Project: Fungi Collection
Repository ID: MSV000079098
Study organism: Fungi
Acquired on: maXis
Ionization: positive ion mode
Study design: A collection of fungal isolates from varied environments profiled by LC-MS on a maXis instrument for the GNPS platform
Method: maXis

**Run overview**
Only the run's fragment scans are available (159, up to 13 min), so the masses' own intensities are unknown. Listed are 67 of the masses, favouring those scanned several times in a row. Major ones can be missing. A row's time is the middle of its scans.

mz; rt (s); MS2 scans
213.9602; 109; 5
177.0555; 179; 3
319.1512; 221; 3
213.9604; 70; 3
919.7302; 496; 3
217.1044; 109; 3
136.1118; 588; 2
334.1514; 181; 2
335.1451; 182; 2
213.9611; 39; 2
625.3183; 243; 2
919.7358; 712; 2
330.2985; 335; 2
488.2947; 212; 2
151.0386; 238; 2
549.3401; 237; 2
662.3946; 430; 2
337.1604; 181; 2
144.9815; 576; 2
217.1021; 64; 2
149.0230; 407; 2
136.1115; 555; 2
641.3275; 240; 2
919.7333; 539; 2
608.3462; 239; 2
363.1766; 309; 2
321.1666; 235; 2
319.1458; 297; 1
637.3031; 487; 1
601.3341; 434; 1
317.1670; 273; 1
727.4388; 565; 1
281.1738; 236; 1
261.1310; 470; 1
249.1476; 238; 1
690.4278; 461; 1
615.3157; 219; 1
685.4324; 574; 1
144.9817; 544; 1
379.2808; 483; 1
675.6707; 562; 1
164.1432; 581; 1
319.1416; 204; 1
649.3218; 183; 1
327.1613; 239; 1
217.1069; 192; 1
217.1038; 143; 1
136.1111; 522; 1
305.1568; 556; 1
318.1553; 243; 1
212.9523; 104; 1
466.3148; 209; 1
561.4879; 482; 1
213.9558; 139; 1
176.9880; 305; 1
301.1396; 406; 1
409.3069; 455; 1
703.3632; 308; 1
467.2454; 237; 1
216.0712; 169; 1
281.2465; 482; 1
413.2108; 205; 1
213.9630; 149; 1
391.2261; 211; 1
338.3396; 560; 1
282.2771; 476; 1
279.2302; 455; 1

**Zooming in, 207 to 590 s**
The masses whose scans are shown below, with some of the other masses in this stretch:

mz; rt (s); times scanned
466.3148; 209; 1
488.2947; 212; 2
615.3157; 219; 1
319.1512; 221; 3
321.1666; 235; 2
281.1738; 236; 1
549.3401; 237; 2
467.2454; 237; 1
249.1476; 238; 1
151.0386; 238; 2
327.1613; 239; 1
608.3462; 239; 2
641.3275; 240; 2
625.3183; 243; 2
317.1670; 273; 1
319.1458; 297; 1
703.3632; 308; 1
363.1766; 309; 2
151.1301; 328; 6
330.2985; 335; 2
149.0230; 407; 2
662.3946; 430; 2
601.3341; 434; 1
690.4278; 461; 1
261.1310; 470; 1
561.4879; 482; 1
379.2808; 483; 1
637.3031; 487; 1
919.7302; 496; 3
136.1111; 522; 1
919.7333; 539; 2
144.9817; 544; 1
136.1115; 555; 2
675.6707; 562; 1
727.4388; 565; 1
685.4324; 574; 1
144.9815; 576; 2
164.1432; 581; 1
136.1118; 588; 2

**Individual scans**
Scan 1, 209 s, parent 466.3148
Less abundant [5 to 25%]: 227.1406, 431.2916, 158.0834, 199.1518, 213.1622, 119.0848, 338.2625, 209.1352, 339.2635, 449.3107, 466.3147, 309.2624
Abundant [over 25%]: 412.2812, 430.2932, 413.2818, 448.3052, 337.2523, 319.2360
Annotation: Likely glycocholic acid, CC(CCC(=O)NCC(=O)O)C1CCC2C3C(O)CC4CC(O)CCC4(C)C3CC(O)C12C (C26H43NO6, [M+H]+). Confidence 0.87. Class: Steroids and steroid derivatives.
Chance of each structure for C26H43NO6 [M+H]+:
  glycocholic acid, CC(CCC(=O)NCC(=O)O)C1CCC2C3C(O)CC4CC(O)CCC4(C)C3CC(O)C12C, p=87%
  something else, p=13%
Peak formulas, by exact mass:
  119.0848 C9H11+
  213.1622 C16H21+
  227.1406 C16H19O+
  337.2523 C24H33O+
  430.2932 C26H40NO4+ (loss of 2 H2O)
  448.3052 C26H42NO5+ (loss of H2O)
  466.3147 C26H44NO6+ (precursor)

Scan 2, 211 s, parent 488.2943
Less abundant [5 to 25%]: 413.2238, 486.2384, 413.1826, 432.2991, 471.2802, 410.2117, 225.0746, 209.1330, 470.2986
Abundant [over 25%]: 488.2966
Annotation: Elutes with scan 1, and the two masses fit one molecule, C26H43NO6, as [M+H]+ there and [M+Na]+ here. That would make the ion C26H43NNaO6+.

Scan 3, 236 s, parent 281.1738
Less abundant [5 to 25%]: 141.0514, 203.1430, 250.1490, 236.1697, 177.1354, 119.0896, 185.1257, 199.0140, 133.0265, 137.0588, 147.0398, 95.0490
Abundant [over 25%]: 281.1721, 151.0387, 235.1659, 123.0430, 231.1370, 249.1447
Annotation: Best ion formula, uncertain: C16H25O4+.

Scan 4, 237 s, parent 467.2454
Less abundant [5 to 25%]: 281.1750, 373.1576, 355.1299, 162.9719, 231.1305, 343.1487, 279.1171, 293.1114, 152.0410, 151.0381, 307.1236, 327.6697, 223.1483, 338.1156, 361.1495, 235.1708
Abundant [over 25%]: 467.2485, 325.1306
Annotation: Unknown.

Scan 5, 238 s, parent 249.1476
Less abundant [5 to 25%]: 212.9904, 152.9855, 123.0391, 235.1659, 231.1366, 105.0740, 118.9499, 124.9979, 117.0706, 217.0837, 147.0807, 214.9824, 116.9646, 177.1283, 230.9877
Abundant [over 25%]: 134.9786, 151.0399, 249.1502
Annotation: Best ion formula, uncertain: C15H21O3+. Some main peaks are unassigned, so the spectrum may be mixed.

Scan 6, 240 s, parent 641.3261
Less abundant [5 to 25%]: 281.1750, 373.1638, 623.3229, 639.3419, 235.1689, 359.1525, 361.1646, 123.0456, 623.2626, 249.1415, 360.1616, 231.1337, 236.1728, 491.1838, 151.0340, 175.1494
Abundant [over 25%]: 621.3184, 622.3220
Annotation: Neutral losses: HF to 621.3184.

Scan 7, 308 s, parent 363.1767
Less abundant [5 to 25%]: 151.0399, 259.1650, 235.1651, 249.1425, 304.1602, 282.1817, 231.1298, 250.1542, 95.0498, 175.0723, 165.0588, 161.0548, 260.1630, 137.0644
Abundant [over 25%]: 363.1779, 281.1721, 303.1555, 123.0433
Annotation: Best ion formula, uncertain: C20H27O6+. The call may need more than this one scan.

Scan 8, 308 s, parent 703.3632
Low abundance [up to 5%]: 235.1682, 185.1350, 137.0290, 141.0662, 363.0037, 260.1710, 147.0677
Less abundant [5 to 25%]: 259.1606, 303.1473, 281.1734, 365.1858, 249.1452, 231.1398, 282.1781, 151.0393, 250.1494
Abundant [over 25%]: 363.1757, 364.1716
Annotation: Best ion formula, uncertain: C36H56NaO12+. Confidence 0.84.
Peak formulas, by exact mass:
  151.0393 C8H7O3+
  231.1398 C15H19O2+
  249.1452 C13H22NaO3+

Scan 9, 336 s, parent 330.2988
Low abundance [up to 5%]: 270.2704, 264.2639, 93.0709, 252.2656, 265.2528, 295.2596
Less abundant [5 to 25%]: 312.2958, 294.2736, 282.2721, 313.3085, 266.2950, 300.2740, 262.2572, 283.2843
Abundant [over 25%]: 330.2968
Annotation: Best ion formula, uncertain: C19H40NO3+. The call may need more than this one scan.

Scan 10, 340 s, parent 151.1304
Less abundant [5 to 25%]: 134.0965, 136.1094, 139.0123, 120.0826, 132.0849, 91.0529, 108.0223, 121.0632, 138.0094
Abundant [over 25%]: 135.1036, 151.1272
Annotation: Unassigned.

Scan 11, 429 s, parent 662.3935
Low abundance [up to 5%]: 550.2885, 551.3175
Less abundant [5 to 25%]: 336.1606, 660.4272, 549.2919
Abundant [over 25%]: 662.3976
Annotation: Tentatively Enniatin B, CC(C)C1OC(=O)C(C(C)C)N(C)C(=O)C(C(C)C)OC(=O)C(C(C)C)N(C)C(=O)C(C(C)C)OC(=O)C(C(C)C)N(C)C1=O (C33H57N3O9, [M+Na]+). Confidence 0.65. Class: Peptidomimetics. A better scan would help confirm this.
Chance of each structure for C33H57N3O9 [M+Na]+:
  Enniatin B, CC(C)C1OC(=O)C(C(C)C)N(C)C(=O)C(C(C)C)OC(=O)C(C(C)C)N(C)C(=O)C(C(C)C)OC(=O)C(C(C)C)N(C)C1=O, p=65%
  CCC(C)C1OC(=O)C(C(C)C)N(C)C(=O)C(C(C)C)OC(=O)C(C(C)C)N(C)C(=O)C(C(C)C)OC(=O)C(C(C)C)NC1=O, p=3%
  something else, p=32%

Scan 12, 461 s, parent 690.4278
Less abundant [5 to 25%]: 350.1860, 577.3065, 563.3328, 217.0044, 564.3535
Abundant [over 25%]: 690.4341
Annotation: [M+Na]+ of C35H61N3O9; a weak lead is Enniatin A1, CCC(C)C1C(=O)OC(C(C)C)C(=O)N(C)C(C(C)CC)C(=O)OC(C(C)C)C(=O)N(C)C(C(C)C)C(=O)OC(C(C)C)C(=O)N1C or something close to it. Confidence 0.64. Class: Peptidomimetics.
Chance of each structure for C35H61N3O9 [M+Na]+:
  Enniatin A1, CCC(C)C1C(=O)OC(C(C)C)C(=O)N(C)C(C(C)CC)C(=O)OC(C(C)C)C(=O)N(C)C(C(C)C)C(=O)OC(C(C)C)C(=O)N1C, p=37%
  something else, p=63%
Peak formulas, by exact mass:
  217.0044 C4H6N2NaO7+
  577.3065 C28H46N2NaO9+
  690.4341 C35H61N3NaO9+ (precursor)

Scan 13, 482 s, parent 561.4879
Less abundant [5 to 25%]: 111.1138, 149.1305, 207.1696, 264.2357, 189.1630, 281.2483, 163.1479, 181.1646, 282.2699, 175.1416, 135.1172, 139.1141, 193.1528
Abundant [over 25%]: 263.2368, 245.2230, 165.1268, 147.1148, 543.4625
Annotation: Composition C36H65O4+; not identified further. Some main peaks are unassigned, so the spectrum may be mixed.

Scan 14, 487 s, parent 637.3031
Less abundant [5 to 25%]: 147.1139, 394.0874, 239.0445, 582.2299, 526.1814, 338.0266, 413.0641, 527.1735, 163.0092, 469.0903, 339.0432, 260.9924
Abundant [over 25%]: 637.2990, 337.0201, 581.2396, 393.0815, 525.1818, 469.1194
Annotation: Best ion formula, uncertain: C33H51O8P2+.

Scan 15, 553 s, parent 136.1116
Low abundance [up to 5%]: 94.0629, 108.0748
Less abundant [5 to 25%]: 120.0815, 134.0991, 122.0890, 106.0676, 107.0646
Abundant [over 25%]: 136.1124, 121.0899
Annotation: Composition C9H14N+; not identified further. A better scan would help confirm this. Confidence 0.97.
Peak formulas, by exact mass:
  120.0815 C8H10N+ (loss of CH4)
  136.1124 C9H14N+ (precursor)

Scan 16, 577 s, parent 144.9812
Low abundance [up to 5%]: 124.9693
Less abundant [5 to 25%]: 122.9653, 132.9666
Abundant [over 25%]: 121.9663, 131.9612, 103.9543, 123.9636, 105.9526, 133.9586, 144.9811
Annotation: Likely inorganic or metal-containing ion. Confidence 0.80.

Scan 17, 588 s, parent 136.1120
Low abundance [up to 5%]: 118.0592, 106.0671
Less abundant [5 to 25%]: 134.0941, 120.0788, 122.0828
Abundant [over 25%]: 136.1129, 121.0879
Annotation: Composition C9H14N+; not identified further. Confidence 0.98. Class: Pyridines and derivatives. A better scan would help confirm this.

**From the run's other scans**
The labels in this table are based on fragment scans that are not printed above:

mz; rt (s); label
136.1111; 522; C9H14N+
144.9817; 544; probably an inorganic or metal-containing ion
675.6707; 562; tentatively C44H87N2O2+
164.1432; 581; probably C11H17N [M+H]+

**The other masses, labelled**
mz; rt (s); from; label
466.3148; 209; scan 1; likely glycocholic acid, C26H43NO6 [M+H]+
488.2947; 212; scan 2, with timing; probably [M+Na]+ of the molecule that gives 466.3148 (likely glycocholic acid)
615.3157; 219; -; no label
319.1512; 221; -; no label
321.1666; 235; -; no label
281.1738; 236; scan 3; tentatively C16H25O4+
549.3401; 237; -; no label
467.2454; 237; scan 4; no label
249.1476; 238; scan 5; tentatively C15H21O3+ (the spectrum may be mixed)
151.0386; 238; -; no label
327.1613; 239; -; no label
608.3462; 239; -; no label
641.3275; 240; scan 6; no label
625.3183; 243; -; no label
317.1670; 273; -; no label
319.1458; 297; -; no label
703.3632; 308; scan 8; tentatively C36H56NaO12+
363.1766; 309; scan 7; tentatively C20H27O6+
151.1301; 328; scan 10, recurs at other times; no label (perhaps background, or a peak's tail)
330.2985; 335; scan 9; tentatively C19H40NO3+
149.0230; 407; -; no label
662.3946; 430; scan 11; tentatively Enniatin B, C33H57N3O9 [M+Na]+
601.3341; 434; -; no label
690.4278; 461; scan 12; tentatively Enniatin A1 or an isomer, C35H61N3O9 [M+Na]+
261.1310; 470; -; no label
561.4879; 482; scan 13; probably C36H65O4+ (the spectrum may be mixed)
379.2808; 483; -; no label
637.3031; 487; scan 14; tentatively C33H51O8P2+
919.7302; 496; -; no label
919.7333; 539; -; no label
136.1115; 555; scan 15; probably C9H14N+
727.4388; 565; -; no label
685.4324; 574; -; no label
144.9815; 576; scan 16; probably an inorganic or metal-containing ion
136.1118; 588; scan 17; probably C9H14N+

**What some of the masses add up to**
- At 209 s, 2 masses probably come from one molecule, likely glycocholic acid (C26H43NO6): 466.3148 [M+H]+ and 488.2947 [M+Na]+.